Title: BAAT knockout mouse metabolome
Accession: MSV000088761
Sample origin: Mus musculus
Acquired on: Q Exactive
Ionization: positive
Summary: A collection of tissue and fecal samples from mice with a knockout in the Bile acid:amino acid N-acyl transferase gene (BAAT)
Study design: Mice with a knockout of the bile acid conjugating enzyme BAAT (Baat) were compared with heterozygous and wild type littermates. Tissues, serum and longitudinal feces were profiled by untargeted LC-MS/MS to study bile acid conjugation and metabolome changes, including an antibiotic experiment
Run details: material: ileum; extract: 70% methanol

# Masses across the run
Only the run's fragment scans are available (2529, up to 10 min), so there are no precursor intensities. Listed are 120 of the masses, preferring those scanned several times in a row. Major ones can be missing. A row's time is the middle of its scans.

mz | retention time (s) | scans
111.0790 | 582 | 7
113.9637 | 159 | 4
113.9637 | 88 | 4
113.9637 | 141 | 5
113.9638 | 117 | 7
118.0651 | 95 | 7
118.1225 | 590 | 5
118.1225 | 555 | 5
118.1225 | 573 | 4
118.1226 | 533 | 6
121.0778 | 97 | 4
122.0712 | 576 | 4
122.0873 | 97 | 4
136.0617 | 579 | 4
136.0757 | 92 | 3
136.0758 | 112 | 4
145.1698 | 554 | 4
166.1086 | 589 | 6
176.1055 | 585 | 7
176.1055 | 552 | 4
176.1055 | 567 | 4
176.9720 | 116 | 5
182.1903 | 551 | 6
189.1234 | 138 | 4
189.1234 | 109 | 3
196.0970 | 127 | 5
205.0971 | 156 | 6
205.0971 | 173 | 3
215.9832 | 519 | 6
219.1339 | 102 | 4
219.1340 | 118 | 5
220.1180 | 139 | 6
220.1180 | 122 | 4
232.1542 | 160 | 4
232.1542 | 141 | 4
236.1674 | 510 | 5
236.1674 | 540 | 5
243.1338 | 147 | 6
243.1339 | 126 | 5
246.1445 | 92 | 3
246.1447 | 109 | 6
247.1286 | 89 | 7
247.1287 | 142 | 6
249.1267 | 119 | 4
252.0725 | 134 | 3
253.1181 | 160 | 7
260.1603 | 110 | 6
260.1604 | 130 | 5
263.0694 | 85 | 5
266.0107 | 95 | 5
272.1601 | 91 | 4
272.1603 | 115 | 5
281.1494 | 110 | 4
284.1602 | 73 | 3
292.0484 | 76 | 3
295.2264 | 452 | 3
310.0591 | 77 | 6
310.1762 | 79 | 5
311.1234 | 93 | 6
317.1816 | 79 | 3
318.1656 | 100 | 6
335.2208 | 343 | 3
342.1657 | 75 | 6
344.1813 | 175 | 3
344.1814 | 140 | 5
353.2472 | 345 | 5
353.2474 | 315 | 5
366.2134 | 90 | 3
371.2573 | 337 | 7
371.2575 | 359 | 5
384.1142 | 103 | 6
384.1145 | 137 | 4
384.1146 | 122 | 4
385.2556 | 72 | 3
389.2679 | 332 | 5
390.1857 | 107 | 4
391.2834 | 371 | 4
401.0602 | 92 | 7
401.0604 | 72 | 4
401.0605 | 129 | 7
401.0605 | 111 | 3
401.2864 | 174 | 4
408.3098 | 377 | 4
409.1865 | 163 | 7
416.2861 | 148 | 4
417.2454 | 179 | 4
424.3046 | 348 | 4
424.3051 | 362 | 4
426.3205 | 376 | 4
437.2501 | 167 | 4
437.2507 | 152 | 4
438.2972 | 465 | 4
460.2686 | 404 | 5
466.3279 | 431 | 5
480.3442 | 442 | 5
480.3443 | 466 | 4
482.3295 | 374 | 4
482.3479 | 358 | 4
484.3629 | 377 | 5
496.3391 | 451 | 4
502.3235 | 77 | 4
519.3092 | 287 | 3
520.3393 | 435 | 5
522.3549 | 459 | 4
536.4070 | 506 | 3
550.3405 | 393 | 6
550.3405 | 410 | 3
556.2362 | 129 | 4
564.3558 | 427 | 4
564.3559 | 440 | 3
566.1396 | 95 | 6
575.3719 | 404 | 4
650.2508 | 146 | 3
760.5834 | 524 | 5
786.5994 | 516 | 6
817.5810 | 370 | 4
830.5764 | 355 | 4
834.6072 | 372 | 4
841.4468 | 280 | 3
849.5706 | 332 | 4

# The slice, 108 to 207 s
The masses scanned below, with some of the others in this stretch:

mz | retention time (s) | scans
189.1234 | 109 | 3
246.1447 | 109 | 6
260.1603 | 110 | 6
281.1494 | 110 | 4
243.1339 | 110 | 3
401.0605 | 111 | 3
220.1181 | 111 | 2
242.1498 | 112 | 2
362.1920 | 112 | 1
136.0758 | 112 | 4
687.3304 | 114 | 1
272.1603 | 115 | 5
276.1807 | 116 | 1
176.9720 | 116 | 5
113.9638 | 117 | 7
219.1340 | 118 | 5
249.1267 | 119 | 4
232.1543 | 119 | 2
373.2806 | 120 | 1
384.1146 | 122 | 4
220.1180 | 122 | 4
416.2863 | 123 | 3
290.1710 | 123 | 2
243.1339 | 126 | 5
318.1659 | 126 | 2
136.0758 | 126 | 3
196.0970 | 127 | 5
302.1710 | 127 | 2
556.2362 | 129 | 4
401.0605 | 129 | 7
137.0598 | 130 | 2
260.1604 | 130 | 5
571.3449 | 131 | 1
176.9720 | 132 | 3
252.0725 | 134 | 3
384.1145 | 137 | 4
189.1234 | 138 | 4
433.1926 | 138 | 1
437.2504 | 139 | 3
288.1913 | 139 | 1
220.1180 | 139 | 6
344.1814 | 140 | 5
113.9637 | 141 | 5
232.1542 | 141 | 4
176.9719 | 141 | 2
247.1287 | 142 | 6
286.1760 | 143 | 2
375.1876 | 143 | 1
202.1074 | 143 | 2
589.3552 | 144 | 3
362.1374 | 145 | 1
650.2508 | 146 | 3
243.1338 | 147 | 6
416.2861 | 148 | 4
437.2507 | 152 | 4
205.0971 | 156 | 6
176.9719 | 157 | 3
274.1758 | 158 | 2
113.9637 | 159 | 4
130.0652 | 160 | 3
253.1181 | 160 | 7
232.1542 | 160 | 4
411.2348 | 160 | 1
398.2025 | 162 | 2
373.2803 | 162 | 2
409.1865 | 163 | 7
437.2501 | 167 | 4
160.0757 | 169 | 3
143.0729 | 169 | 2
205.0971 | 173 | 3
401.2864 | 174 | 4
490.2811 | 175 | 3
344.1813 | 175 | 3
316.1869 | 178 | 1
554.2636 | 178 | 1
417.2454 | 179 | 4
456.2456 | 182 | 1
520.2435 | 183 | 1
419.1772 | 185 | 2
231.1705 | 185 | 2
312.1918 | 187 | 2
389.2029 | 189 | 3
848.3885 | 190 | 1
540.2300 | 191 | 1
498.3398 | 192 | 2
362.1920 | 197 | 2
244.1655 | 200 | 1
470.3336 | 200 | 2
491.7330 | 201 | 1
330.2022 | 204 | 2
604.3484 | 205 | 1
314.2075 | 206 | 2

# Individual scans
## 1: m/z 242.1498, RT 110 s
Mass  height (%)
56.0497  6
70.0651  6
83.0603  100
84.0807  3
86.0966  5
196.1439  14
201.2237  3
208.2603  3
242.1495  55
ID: Ion formula C11H20N3O3+; adduct and structure open. Likely class: Carboxylic acids and derivatives.
Peak assignments:
  56.0497 C3H6N+ (C8H14N2O3 lost)
  70.0651 C4H8N+ (C7H12N2O3 lost)
  83.0603 C4H7N2+ (C7H13NO3 lost)
  86.0966 C5H12N+ (C6H8N2O3 lost)
  196.1439 C10H18N3O+ (CH2O2 lost)
  242.1495 C11H20N3O3+ (precursor)

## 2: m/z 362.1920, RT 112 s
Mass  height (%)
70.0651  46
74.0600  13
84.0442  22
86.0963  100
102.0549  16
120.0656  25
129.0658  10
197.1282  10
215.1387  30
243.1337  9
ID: Ion C15H28N3O7+, likely [M+H]+ of C15H27N3O7; structure open.
Peak assignments:
  70.0651 C4H8N+
  74.0600 C3H8NO+
  84.0442 C4H6NO+
  86.0963 C5H12N+
  102.0549 C4H8NO2+
  120.0656 C4H10NO3+
  129.0658 C5H9N2O2+
  197.1282 C10H17N2O2+ (C5H11NO5 lost)
  215.1387 C10H19N2O3+ (C5H9NO4 lost)
  243.1337 C11H19N2O4+ (C4H9NO3 lost)
Ranked candidates for C15H27N3O7 [M+H]+:
  Ile-Glu-Thr, CCC(C)C(N)C(=O)NC(CCC(=O)O)C(=O)NC(C(=O)O)C(C)O: 25%
  Leu-Glu-Thr, CC(C)CC(N)C(=O)NC(CCC(=O)O)C(=O)NC(C(=O)O)C(C)O: 5%
  something else: 70%

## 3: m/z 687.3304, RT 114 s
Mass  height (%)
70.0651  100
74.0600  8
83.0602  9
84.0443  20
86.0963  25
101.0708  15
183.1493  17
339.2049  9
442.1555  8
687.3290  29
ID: Ion C28H47N8O12+, likely [M+H]+ of C28H46N8O12; structure open.
Peak assignments:
  70.0651 C4H8N+
  74.0600 C3H8NO+
  83.0602 C4H7N2+
  84.0443 C4H6NO+
  86.0963 C5H12N+
  101.0708 C4H9N2O+
  183.1493 C10H19N2O+
  442.1555 C17H24N5O9+
  687.3290 C28H47N8O12+ (precursor)

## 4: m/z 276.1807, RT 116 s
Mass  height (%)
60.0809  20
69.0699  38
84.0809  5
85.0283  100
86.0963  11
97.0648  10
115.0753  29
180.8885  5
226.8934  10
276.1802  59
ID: acylcarnitine; CAR 6:0;O; C13H25NO5; [M+H]+.
Peak assignments:
  60.0809 C3H10N+
  69.0699 C5H9+
  84.0809 C5H10N+ (C8H16O5 lost)
  85.0283 C4H5O2+ (C9H21NO3 lost)
  86.0963 C5H12N+ (C8H14O5 lost)
  97.0648 C6H9O+ (C7H17NO4 lost)
  115.0753 C6H11O2+ (C7H15NO3 lost)
  276.1802 C13H26NO5+ (precursor)

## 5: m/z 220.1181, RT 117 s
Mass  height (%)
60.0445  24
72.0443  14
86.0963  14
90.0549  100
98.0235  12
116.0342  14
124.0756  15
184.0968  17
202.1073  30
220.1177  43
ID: Neutral formula C9H17NO5 ([M+H]+); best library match pantothenic acid, SMILES CC(C)(CO)C(O)C(=O)NCCC(=O)O.
Peak assignments:
  72.0443 C3H6NO+ (C6H12O4 lost)
  86.0963 C5H12N+ (C4H6O5 lost)
  90.0549 C3H8NO2+ (C6H10O3 lost)
  98.0235 C4H4NO2+
  116.0342 C4H6NO3+ (*C(=O)NCCC(=O)O)
  124.0756 C7H10NO+
  184.0968 C9H14NO3+ (2 H2O lost)
  202.1073 C9H16NO4+ (H2O lost)
  220.1177 C9H18NO5+ (precursor)

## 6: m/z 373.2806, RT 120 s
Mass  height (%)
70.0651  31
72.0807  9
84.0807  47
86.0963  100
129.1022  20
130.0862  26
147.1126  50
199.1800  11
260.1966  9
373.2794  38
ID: Putatively isoleucylisoleucyllysine (C18H36N4O4, [M+H]+): CCC(C)C(N)C(=O)NC(C(=O)NC(CCCCN)C(=O)O)C(C)CC Isomers are not excluded.
Peak assignments:
  70.0651 C4H8N+
  72.0807 C4H10N+
  84.0807 C5H10N+
  86.0963 C5H12N+
  129.1022 C6H13N2O+
  130.0862 C6H12NO2+
  147.1126 C6H15N2O2+
  199.1800 C11H23N2O+ (C7H14N2O3 lost)
  260.1966 C12H26N3O3+ (C6H11NO lost)
  373.2794 C18H37N4O4+ (precursor)

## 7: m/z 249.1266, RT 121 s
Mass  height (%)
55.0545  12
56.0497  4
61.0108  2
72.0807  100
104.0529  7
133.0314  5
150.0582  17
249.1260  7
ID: Level 2: C10H20N2O3S | [M+H]+ | CSCCC(NC(=O)C(N)C(C)C)C(=O)O.
Peak assignments:
  55.0545 C4H7+ (C6H14N2O3S lost)
  56.0497 C3H6N+ (C7H15NO3S lost)
  72.0807 C4H10N+ valine immonium
  104.0529 C4H10NS+ (C6H11NO3 lost)
  133.0314 C5H9O2S+ (*C(CCSC)C(=O)O)
  150.0582 C5H12NO2S+ (*NC(CCSC)C(=O)O)
  249.1260 C10H21N2O3S+ (precursor)

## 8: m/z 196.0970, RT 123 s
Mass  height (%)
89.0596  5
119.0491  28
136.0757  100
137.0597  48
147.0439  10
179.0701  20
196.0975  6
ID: [M+H]+ of Tyrosine methyl ester (C10H13NO3); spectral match. COC(=O)C(N)Cc1ccc(O)cc1.
Peak assignments:
  119.0491 C8H7O+ (C2H7NO2 lost)
  136.0757 C8H10NO+ tyrosine immonium
  137.0597 C8H9O2+ (C2H5NO lost)
  147.0439 C9H7O2+
  179.0701 C10H11O3+ (NH3 lost)
  196.0975 C10H14NO3+ (precursor)

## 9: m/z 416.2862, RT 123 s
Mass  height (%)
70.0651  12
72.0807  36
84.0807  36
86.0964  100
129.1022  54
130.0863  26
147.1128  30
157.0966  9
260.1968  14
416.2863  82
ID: Ion C19H38N5O5+, likely [M+H]+ of C19H37N5O5; structure open.
Peak assignments:
  70.0651 C4H8N+
  72.0807 C4H10N+
  84.0807 C5H10N+
  86.0964 C5H12N+
  129.1022 C6H13N2O+
  130.0863 C6H12NO2+
  147.1128 C6H15N2O2+
  157.0966 C7H13N2O2+
  260.1968 C12H26N3O3+ (C7H12N2O2 lost)
  416.2863 C19H38N5O5+ (precursor)

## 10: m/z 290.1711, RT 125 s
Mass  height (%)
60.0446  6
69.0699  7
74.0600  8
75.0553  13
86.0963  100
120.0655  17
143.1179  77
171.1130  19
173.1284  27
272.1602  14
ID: Ion C12H24N3O5+, likely [M+H]+ of C12H23N3O5; structure open.
Peak assignments:
  60.0446 C2H6NO+
  69.0699 C5H9+
  74.0600 C3H8NO+
  75.0553 C2H7N2O+
  86.0963 C5H12N+
  120.0655 C4H10NO3+ (C8H14N2O2 lost)
  143.1179 C7H15N2O+ (C5H9NO4 lost)
  171.1130 C8H15N2O2+ (C4H9NO3 lost)
  173.1284 C8H17N2O2+ (C4H7NO3 lost)
  272.1602 C12H22N3O4+ (H2O lost)
Ranked candidates for C12H23N3O5 [M+H]+:
  Leu-Ser-Ala, CC(C)CC(N)C(=O)NC(CO)C(=O)NC(C)C(=O)O: 8%
  Ser-Leu-Ala, CC(C)CC(NC(=O)C(N)CO)C(=O)NC(C)C(=O)O: 7%
  Gly-Leu-Thr, CC(C)CC(NC(=O)CN)C(=O)NC(C(=O)O)C(C)O: 6%
  something else: 79%

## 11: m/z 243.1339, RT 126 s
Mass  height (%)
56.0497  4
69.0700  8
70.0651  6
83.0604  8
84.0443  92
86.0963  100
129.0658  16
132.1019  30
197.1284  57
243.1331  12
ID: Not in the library, but it fragments like Pyroglutamylvaline (CC(C)C(NC(=O)C1CCC(=O)N1)C(=O)O) offset by +14.0157 = +CH2. So [M+H]+ of C11H18N2O4. Most simply one more CH2 (methylated form or homolog), position undetermined. The scaffold is a hypothesis.
Peak assignments:
  56.0497 C3H6N+ (C8H13NO4 lost)
  69.0700 C5H9+ (C6H10N2O4 lost)
  70.0651 C4H8N+ (C7H11NO4 lost)
  84.0443 C4H6NO+ (C7H13NO3 lost)
  86.0963 C5H12N+ (C6H7NO4 lost)
  129.0658 C5H9N2O2+ (C6H10O2 lost)
  132.1019 C6H14NO2+ (C5H5NO2 lost)
  197.1284 C10H17N2O2+ (CH2O2 lost)
  243.1331 C11H19N2O4+ (precursor)

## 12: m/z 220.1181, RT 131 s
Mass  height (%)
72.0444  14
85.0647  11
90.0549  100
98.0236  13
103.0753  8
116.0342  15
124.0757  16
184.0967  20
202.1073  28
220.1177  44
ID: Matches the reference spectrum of pantothenic acid. Formula C9H17NO5, ion [M+H]+, structure CC(C)(CO)C(O)C(=O)NCCC(=O)O.
Peak assignments:
  72.0444 C3H6NO+ (C6H12O4 lost)
  85.0647 C5H9O+ (C4H9NO4 lost)
  90.0549 C3H8NO2+ (C6H10O3 lost)
  98.0236 C4H4NO2+
  103.0753 C5H11O2+ (*C(O)C(C)(C)CO)
  116.0342 C4H6NO3+ (*C(=O)NCCC(=O)O)
  124.0757 C7H10NO+
  184.0967 C9H14NO3+ (2 H2O lost)
  202.1073 C9H16NO4+ (H2O lost)
  220.1177 C9H18NO5+ (precursor)

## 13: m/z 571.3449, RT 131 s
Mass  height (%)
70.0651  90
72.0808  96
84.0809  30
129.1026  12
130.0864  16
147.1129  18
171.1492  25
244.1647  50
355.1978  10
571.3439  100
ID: Ion C26H47N6O8+, likely [M+H]+ of C26H46N6O8; structure open.
Peak assignments:
  70.0651 C4H8N+
  72.0808 C4H10N+
  84.0809 C5H10N+
  129.1026 C6H13N2O+
  130.0864 C6H12NO2+
  147.1129 C6H15N2O2+
  171.1492 C9H19N2O+
  244.1647 C11H22N3O3+
  355.1978 C16H27N4O5+
  571.3439 C26H47N6O8+ (precursor)
Ranked candidates for C26H46N6O8 [M+H]+:
  CC(C)C(N)C(=O)NC(C(=O)NC(CCC(=O)O)C(=O)N1CCCC1C(=O)NC(CCCCN)C(=O)O)C(C)C (in silico): 20%
  something else: 80%

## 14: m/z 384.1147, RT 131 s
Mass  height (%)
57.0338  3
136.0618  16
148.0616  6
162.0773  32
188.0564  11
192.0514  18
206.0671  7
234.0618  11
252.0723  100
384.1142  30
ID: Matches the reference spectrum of S-N6-succinyladenosine. Formula C14H17N5O8, ion [M+H]+, structure O=C(O)CC(Nc1ncnc2c1ncn2C1OC(CO)C(O)C1O)C(=O)O.
Peak assignments:
  136.0618 C5H6N5+ protonated adenine
  148.0616 C6H6N5+
  162.0773 C7H8N5+
  188.0564 C8H6N5O+ (C6H12O7 lost)
  192.0514 C7H6N5O2+ (C7H12O6 lost)
  206.0671 C8H8N5O2+ (C6H10O6 lost)
  234.0618 C9H8N5O3+ (C5H10O5 lost)
  252.0723 C9H10N5O4+ (*n1cnc2c(NC(CC(=O)O)C(=O)O)ncnc21)
  384.1142 C14H18N5O8+ (precursor)

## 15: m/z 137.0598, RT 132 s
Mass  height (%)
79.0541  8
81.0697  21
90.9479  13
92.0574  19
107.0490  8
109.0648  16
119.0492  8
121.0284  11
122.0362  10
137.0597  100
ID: Ion formula C8H9O2+; adduct and structure open. Possibly formed in the source.
Peak assignments:
  79.0541 C6H7+ (C2H2O2 lost)
  81.0697 C6H9+ (C2O2 lost)
  107.0490 C7H7O+ (CH2O lost)
  109.0648 C7H9O+ (CO lost)
  119.0492 C8H7O+ (H2O lost)
  121.0284 C7H5O2+ (CH4 lost)
  122.0362 C7H6O2+•
  137.0597 C8H9O2+ (precursor)

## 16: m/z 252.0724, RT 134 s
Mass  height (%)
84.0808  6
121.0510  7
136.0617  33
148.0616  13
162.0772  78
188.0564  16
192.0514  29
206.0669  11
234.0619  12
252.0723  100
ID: Ion formula C9H10N5O4+; adduct and structure open. Likely class: Carboxylic acids and derivatives.
Peak assignments:
  121.0510 C5H5N4+ (C4H5NO4 lost)
  136.0617 C5H6N5+ (C4H4O4 lost)
  148.0616 C6H6N5+ (C3H4O4 lost)
  162.0772 C7H8N5+ (C2H2O4 lost)
  188.0564 C8H6N5O+ (CH2O2 + H2O lost)
  192.0514 C7H6N5O2+ (C2H4O2 lost)
  206.0669 C8H8N5O2+ (CH2O2 lost)
  234.0619 C9H8N5O3+ (H2O lost)
  252.0723 C9H10N5O4+ (precursor)

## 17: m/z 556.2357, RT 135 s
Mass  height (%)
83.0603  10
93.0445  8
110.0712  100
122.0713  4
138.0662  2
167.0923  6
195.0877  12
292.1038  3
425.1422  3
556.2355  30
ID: Ion C22H34N7O10+, likely [M+H]+ of C22H33N7O10; structure open.
Peak assignments:
  83.0603 C4H7N2+
  93.0445 C5H5N2+
  110.0712 C5H8N3+
  167.0923 C7H11N4O+
  195.0877 C8H11N4O2+
  556.2355 C22H34N7O10+ (precursor)
Ranked candidates for C22H33N7O10 [M+H]+:
  CC(C)CC(NC(=O)C(CC(=O)O)NC(=O)C(CC(=O)O)NC(=O)CNC(=O)C(N)Cc1cnc[nH]1)C(=O)O (in silico): 8%
  CCC(C)C(NC(=O)C(CC(=O)O)NC(=O)C(CC(=O)O)NC(=O)CNC(=O)C(N)Cc1cnc[nH]1)C(=O)O (in silico): 6%
  something else: 86%

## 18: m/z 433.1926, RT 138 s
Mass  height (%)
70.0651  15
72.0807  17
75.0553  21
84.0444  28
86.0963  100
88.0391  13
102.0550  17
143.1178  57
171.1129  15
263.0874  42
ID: Ion C17H29N4O9+, likely [M+H]+ of C17H28N4O9; structure open.
Peak assignments:
  70.0651 C4H8N+
  72.0807 C4H10N+
  75.0553 C2H7N2O+
  84.0444 C4H6NO+
  86.0963 C5H12N+
  88.0391 C3H6NO2+
  102.0550 C4H8NO2+
  143.1178 C7H15N2O+
  171.1129 C8H15N2O2+
  263.0874 C9H15N2O7+ (C8H14N2O2 lost)

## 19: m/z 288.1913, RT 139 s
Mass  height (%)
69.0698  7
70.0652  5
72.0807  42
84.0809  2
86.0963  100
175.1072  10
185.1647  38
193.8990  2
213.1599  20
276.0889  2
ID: Ion C13H26N3O4+, likely [M+H]+ of C13H25N3O4; structure open.
Peak assignments:
  69.0698 C5H9+
  70.0652 C4H8N+
  72.0807 C4H10N+
  86.0963 C5H12N+
  175.1072 C7H15N2O3+ (C6H11NO lost)
  185.1647 C10H21N2O+ (C3H5NO3 lost)
  213.1599 C11H21N2O2+ (C2H5NO2 lost)
Ranked candidates for C13H25N3O4 [M+H]+:
  Ile-Val-Gly, CCC(C)C(N)C(=O)NC(C(=O)NCC(=O)O)C(C)C: 43%
  Val-Ile-Gly, CCC(C)C(NC(=O)C(N)C(C)C)C(=O)NCC(=O)O: 4%
  something else: 53%

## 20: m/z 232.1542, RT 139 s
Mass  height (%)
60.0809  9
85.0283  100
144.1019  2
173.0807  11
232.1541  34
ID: CAR 4:0, C11H22NO4, [M]+ (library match).
Peak assignments:
  60.0809 C3H10N+ (C8H12O4 lost)
  85.0283 C4H5O2+ (C7H17NO2 lost)
  144.1019 C7H14NO2+ (C4H8O2 lost)
  173.0807 C8H13O4+ (C3H9N lost)
  232.1541 C11H22NO4+ (precursor)

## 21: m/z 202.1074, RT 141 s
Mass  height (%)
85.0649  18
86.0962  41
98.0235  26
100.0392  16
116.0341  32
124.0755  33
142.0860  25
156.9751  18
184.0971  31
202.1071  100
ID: Elutes with scan 12, and together they fit one molecule, C9H17NO5, as [M+H]+ there and [M+H-H2O]+ here. So this ion is probably C9H16NO4+.
Peak assignments:
  85.0649 C5H9O+ (C4H7NO3 lost)
  86.0962 C5H12N+ (C4H4O4 lost)
  98.0235 C4H4NO2+ (C5H12O2 lost)
  100.0392 C4H6NO2+ (C5H10O2 lost)
  116.0341 C4H6NO3+ (C5H10O lost)
  124.0755 C7H10NO+ (C2H6O3 lost)
  142.0860 C7H12NO2+ (C2H4O2 lost)
  184.0971 C9H14NO3+ (H2O lost)
  202.1071 C9H16NO4+ (precursor)

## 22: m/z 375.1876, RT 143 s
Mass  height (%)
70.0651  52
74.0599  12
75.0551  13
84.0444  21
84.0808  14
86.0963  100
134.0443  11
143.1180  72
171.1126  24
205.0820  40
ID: Ion C15H27N4O7+, likely [M+H]+ of C15H26N4O7; structure open.
Peak assignments:
  70.0651 C4H8N+
  74.0599 C3H8NO+
  75.0551 C2H7N2O+
  84.0444 C4H6NO+
  84.0808 C5H10N+
  86.0963 C5H12N+
  134.0443 C4H8NO4+
  143.1180 C7H15N2O+
  171.1126 C8H15N2O2+
  205.0820 C7H13N2O5+ (C8H14N2O2 lost)
Ranked candidates for C15H26N4O7 [M+H]+:
  CCC(C)C(NC(=O)CN)C(=O)NC(C)C(=O)NC(CC(=O)O)C(=O)O (in silico): 10%
  something else: 90%

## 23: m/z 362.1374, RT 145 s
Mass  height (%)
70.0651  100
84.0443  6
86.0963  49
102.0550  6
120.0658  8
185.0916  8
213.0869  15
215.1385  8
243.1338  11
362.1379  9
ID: Ion C14H24N3O6S+, likely [M+H]+ of C14H23N3O6S; structure open.
Peak assignments:
  70.0651 C4H8N+
  84.0443 C4H6NO+
  86.0963 C5H12N+
  102.0550 C4H8NO2+
  120.0658 C4H10NO3+
  185.0916 C8H13N2O3+ (C6H11NO3S lost)
  213.0869 C9H13N2O4+ (C5H11NO2S lost)
  215.1385 C10H19N2O3+ (C4H5NO3S lost)
  243.1338 C11H19N2O4+ (C3H5NO2S lost)
  362.1379 C14H24N3O6S+ (precursor)
Ranked candidates for C14H23N3O6S [M+H]+:
  Pro-Asp-Met, CSCCC(NC(=O)C(CC(=O)O)NC(=O)C1CCCN1)C(=O)O: 50%
  something else: 50%

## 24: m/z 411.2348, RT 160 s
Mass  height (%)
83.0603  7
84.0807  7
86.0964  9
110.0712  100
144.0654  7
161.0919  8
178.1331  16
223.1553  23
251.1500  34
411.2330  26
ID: Ion C18H31N6O5+, likely [M+H]+ of C18H30N6O5; structure open.
Peak assignments:
  83.0603 C4H7N2+
  84.0807 C5H10N+
  86.0964 C5H12N+
  110.0712 C5H8N3+
  144.0654 C6H10NO3+
  161.0919 C6H13N2O3+
  178.1331 C10H16N3+
  223.1553 C11H19N4O+ (C7H12N2O4 lost)
  251.1500 C12H19N4O2+ (C6H12N2O3 lost)
  411.2330 C18H31N6O5+ (precursor)
Ranked candidates for C18H30N6O5 [M+H]+:
  CCC(C)C(NC(=O)C(N)Cc1cnc[nH]1)C(=O)NC(CCC(N)=O)C(=O)OC (in silico): 7%
  COC(=O)C(CCC(N)=O)NC(=O)C(CC(C)C)NC(=O)C(N)Cc1cnc[nH]1 (in silico): 6%
  something else: 87%

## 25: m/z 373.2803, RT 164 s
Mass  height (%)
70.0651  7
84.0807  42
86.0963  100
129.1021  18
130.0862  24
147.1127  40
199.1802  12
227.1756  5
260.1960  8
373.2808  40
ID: [M+H]+ of isoleucylisoleucyllysine (C18H36N4O4); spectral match. CCC(C)C(N)C(=O)NC(C(=O)NC(CCCCN)C(=O)O)C(C)CC Stereochemistry is not determined.
Peak assignments:
  70.0651 C4H8N+
  84.0807 C5H10N+
  86.0963 C5H12N+
  129.1021 C6H13N2O+
  130.0862 C6H12NO2+
  147.1127 C6H15N2O2+
  199.1802 C11H23N2O+ (C7H14N2O3 lost)
  227.1756 C12H23N2O2+ (C6H14N2O2 lost)
  260.1960 C12H26N3O3+ (C6H11NO lost)
  373.2808 C18H37N4O4+ (precursor)

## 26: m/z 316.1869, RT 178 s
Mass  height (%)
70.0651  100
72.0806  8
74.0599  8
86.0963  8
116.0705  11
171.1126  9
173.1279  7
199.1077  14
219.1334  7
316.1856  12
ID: Level 3: related to the [M+H]+ ion of Pro-ile, CCC(C)C(NC(=O)C1CCCN1)C(=O)O, with +C3H5NO2 (+87.0320 Da). Ion C14H26N3O5+, neutral C14H25N3O5. Treat the relationship as a lead only.
Peak assignments:
  70.0651 C4H8N+
  72.0806 C4H10N+
  86.0963 C5H12N+
  116.0705 C5H10NO2+
  171.1126 C8H15N2O2+ (C6H11NO3 lost)
  173.1279 C8H17N2O2+ (C6H9NO3 lost)
  219.1334 C9H19N2O4+ (C5H7NO lost)
  316.1856 C14H26N3O5+ (precursor)

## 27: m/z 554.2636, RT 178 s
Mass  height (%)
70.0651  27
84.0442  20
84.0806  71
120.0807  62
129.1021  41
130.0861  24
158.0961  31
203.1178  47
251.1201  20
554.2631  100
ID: Ion C25H40N5O7S+, likely [M+H]+ of C25H39N5O7S; structure open. Likely class: Polypeptides.
Peak assignments:
  70.0651 C4H8N+
  84.0442 C4H6NO+
  84.0806 C5H10N+
  120.0807 C8H10N+
  129.1021 C6H13N2O+
  130.0861 C6H12NO2+
  158.0961 C11H12N+
  203.1178 C12H15N2O+
  554.2631 C25H40N5O7S+ (precursor)
Ranked candidates for C25H39N5O7S [M+H]+:
  CSCCC(NC(=O)C(N)Cc1ccccc1)C(=O)NC(CCC(=O)O)C(=O)NC(CCCCN)C(=O)O (in silico): 21%
  something else: 79%

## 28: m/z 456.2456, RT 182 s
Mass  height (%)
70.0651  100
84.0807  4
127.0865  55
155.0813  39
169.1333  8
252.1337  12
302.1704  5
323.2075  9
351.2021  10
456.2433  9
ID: Ion C20H34N5O7+, likely [M+H]+ of C20H33N5O7; structure open.
Peak assignments:
  70.0651 C4H8N+
  84.0807 C5H10N+
  127.0865 C6H11N2O+
  155.0813 C7H11N2O2+
  169.1333 C9H17N2O+
  252.1337 C12H18N3O3+
  302.1704 C13H24N3O5+ (C7H10N2O2 lost)
  323.2075 C16H27N4O3+ (C4H7NO4 lost)
  351.2021 C17H27N4O4+ (C3H7NO3 lost)
  456.2433 C20H34N5O7+ (precursor)
Ranked candidates for C20H33N5O7 [M+H]+:
  CC(C)C(NC(=O)C1CCCN1C(=O)C1CCCN1C(=O)CN)C(=O)NC(CO)C(=O)O (in silico): 22%
  something else: 78%

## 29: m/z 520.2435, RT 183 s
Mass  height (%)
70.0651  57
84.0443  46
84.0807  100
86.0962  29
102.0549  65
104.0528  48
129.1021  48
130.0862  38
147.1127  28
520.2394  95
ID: By mass alone: 147.1127 C6H15N2O2+, 130.0862 C6H12NO2+, 129.1021 C6H13N2O+, 102.0549 C4H8NO2+, 86.0962 C5H12N+, 84.0807 C5H10N+, 84.0443 C4H6NO+, 70.0651 C4H8N+. Formula: undetermined. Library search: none.

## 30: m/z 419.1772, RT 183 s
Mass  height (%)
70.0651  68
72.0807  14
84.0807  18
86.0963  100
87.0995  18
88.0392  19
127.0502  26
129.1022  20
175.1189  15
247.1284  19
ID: Ion C16H27N4O9+, likely [M+H]+ of C16H26N4O9; structure open. Likely class: Polypeptides.
Peak assignments:
  70.0651 C4H8N+
  72.0807 C4H10N+
  84.0807 C5H10N+
  86.0963 C5H12N+
  88.0392 C3H6NO2+
  127.0502 C5H7N2O2+
  129.1022 C6H13N2O+
  175.1189 C6H15N4O2+
  247.1284 C10H19N2O5+ (C6H8N2O4 lost)
Ranked candidates for C16H26N4O9 [M+H]+:
  CCC(C)C(NC(=O)C(CC(=O)O)NC(=O)C(CC(=O)O)NC(=O)CN)C(=O)O (in silico): 8%
  CC(C)CC(NC(=O)C(CC(=O)O)NC(=O)C(CC(=O)O)NC(=O)CN)C(=O)O (in silico): 6%
  something else: 86%

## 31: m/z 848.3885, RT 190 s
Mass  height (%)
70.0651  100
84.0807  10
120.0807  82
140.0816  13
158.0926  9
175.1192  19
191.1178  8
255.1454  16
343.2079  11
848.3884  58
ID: Ion C36H54N11O13+, likely [M+H]+ of C36H53N11O13; structure open.
Peak assignments:
  70.0651 C4H8N+
  84.0807 C5H10N+
  120.0807 C8H10N+
  140.0816 C6H10N3O+
  158.0926 C6H12N3O2+
  175.1192 C6H15N4O2+
  191.1178 C11H15N2O+
  255.1454 C11H19N4O3+
  848.3884 C36H54N11O13+ (precursor)

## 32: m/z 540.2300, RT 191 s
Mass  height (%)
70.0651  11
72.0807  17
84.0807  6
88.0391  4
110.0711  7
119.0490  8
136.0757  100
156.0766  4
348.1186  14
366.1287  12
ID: Ion C23H34N5O10+, likely [M+H]+ of C23H33N5O10; structure open. Likely class: Polypeptides.
Peak assignments:
  70.0651 C4H8N+
  72.0807 C4H10N+
  84.0807 C5H10N+
  88.0391 C3H6NO2+
  110.0711 C5H8N3+
  119.0490 C8H7O+
  136.0757 C8H10NO+
  348.1186 C16H18N3O6+ (C7H16N2O4 lost)
  366.1287 C16H20N3O7+ (C7H14N2O3 lost)

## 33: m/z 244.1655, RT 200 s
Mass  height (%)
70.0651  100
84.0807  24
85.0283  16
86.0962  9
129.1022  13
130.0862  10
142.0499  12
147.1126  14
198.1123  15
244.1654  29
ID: Ion formula C11H22N3O3+; adduct and structure open.
Peak assignments:
  70.0651 C4H8N+ (C7H14N2O3 lost)
  84.0807 C5H10N+ (C6H12N2O3 lost)
  85.0283 C4H5O2+ (C7H17N3O lost)
  86.0962 C5H12N+ (C6H10N2O3 lost)
  129.1022 C6H13N2O+ (C5H9NO2 lost)
  130.0862 C6H12NO2+ (C5H10N2O lost)
  142.0499 C6H8NO3+ (C5H14N2 lost)
  147.1126 C6H15N2O2+ (C5H7NO lost)
  198.1123 C10H16NO3+ (CH6N2 lost)
  244.1654 C11H22N3O3+ (precursor)

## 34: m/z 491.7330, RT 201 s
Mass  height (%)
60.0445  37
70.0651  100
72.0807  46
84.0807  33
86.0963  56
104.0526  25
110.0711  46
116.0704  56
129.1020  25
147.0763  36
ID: By mass alone: 147.0763 C5H11N2O3+, 129.1020 C6H13N2O+, 116.0704 C5H10NO2+, 110.0711 C5H8N3+, 86.0963 C5H12N+, 84.0807 C5H10N+, 72.0807 C4H10N+, 70.0651 C4H8N+, 60.0445 C2H6NO+. Formula: undetermined. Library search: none.

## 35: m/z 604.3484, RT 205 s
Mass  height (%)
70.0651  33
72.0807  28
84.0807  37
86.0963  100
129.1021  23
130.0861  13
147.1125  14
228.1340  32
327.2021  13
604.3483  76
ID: Ion C26H50N7O7S+, likely [M+H]+ of C26H49N7O7S; structure open.
Peak assignments:
  70.0651 C4H8N+
  72.0807 C4H10N+
  84.0807 C5H10N+
  86.0963 C5H12N+
  129.1021 C6H13N2O+
  130.0861 C6H12NO2+
  147.1125 C6H15N2O2+
  228.1340 C10H18N3O3+
  327.2021 C15H27N4O4+
  604.3483 C26H50N7O7S+ (precursor)

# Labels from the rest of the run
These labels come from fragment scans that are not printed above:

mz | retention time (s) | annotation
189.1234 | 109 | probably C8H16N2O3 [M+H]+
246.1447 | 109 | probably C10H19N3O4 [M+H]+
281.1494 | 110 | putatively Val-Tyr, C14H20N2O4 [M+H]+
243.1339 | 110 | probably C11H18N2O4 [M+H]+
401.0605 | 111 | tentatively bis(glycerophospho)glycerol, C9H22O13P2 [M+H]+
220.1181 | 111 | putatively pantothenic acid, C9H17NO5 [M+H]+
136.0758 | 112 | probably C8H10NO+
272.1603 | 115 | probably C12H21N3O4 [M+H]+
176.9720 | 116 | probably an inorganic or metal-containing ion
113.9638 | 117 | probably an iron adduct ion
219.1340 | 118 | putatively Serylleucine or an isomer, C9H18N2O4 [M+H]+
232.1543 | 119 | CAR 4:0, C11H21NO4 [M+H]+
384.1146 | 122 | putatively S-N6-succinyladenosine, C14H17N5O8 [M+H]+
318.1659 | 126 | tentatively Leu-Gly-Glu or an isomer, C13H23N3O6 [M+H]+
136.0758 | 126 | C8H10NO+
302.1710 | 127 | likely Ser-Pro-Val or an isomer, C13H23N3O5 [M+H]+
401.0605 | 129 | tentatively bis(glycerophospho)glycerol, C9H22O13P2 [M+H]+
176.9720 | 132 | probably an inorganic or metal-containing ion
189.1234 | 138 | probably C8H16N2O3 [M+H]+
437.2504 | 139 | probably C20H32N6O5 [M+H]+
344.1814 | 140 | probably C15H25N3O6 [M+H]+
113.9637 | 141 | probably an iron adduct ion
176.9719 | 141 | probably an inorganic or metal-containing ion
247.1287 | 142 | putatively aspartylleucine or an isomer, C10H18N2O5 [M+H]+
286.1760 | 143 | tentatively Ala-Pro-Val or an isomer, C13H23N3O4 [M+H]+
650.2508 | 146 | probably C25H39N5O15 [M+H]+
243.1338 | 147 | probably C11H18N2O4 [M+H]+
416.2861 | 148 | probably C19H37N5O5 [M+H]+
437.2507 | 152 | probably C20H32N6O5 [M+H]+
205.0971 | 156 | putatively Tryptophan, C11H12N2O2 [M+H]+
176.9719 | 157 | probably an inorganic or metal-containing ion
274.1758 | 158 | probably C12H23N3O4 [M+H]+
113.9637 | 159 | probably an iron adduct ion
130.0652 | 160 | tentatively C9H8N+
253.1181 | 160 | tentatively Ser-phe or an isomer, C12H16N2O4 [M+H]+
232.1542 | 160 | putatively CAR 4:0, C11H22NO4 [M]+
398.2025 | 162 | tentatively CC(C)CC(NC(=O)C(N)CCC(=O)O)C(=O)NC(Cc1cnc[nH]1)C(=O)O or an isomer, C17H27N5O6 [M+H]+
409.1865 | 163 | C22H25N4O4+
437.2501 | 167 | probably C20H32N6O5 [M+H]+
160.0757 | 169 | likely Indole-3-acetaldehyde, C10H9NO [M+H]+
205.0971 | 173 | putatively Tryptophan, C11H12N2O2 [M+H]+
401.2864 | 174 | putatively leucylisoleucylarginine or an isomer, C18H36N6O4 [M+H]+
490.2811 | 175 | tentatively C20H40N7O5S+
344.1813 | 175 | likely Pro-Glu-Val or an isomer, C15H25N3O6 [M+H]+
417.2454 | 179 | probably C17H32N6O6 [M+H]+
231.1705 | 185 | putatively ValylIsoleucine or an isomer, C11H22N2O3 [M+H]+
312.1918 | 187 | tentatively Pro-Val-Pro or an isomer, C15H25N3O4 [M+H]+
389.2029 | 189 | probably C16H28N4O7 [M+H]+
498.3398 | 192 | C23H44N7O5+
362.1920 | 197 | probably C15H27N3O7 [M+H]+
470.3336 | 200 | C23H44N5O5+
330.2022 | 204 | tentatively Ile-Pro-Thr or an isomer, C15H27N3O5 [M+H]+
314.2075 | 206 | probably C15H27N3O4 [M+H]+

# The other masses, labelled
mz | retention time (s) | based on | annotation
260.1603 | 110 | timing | probably [M+NH4]+ of the molecule that gives 243.1339 (C11H18N2O4)
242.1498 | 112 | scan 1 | C11H20N3O3+
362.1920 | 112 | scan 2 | probably C15H27N3O7 [M+H]+
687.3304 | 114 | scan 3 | probably C28H46N8O12 [M+H]+
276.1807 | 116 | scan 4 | CAR 6:0;O, C13H25NO5 [M+H]+
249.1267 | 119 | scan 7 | putatively CSCCC(NC(=O)C(N)C(C)C)C(=O)O, C10H20N2O3S [M+H]+
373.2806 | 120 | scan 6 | putatively isoleucylisoleucyllysine or an isomer, C18H36N4O4 [M+H]+
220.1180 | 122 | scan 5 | putatively pantothenic acid, C9H17NO5 [M+H]+
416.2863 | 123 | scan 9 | probably C19H37N5O5 [M+H]+
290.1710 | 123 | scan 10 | probably C12H23N3O5 [M+H]+
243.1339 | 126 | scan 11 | probably C11H18N2O4 [M+H]+
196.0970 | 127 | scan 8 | putatively Tyrosine methyl ester, C10H13NO3 [M+H]+
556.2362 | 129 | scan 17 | probably C22H33N7O10 [M+H]+
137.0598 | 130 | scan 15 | C8H9O2+
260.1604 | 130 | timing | probably [M+NH4]+ of the molecule that gives 243.1339 (C11H18N2O4)
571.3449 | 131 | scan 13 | probably C26H46N6O8 [M+H]+
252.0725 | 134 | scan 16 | C9H10N5O4+
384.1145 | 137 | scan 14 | putatively S-N6-succinyladenosine, C14H17N5O8 [M+H]+
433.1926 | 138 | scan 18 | probably C17H28N4O9 [M+H]+
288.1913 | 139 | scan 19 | probably C13H25N3O4 [M+H]+
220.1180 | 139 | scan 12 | putatively pantothenic acid, C9H17NO5 [M+H]+
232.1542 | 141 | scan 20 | putatively CAR 4:0, C11H22NO4 [M]+
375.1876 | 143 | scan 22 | probably C15H26N4O7 [M+H]+
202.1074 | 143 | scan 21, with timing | probably [M+H-H2O]+ of the molecule that gives 220.1180 (putatively pantothenic acid)
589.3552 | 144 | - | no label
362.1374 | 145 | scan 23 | probably C14H23N3O6S [M+H]+
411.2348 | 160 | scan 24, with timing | probably C18H30N6O5 [M+H]+, though it may just be [M+K]+ of the molecule that gives 373.2803 (putatively isoleucylisoleucyllysine or an isomer)
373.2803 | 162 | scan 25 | putatively isoleucylisoleucyllysine or an isomer, C18H36N4O4 [M+H]+
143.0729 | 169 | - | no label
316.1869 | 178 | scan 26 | probably C14H25N3O5 [M+H]+
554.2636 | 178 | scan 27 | probably C25H39N5O7S [M+H]+
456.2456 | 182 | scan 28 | probably C20H33N5O7 [M+H]+
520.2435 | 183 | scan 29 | no label
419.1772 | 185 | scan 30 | probably C16H26N4O9 [M+H]+
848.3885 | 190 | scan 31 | probably C36H53N11O13 [M+H]+
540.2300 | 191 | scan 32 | probably C23H33N5O10 [M+H]+
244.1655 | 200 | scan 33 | C11H22N3O3+
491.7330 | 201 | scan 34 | no label
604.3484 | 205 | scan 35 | probably C26H49N7O7S [M+H]+

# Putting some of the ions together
- At 110 s, 2 masses probably come from one molecule, C11H18N2O4: 243.1339 [M+H]+ and 260.1603 [M+NH4]+.
- At 126 s, 2 masses probably come from one molecule, C11H18N2O4: 243.1339 [M+H]+ and 260.1604 [M+NH4]+.
- At 139 s, 2 masses probably come from one molecule, putatively pantothenic acid (C9H17NO5): 220.1180 [M+H]+ and 202.1074 [M+H-H2O]+.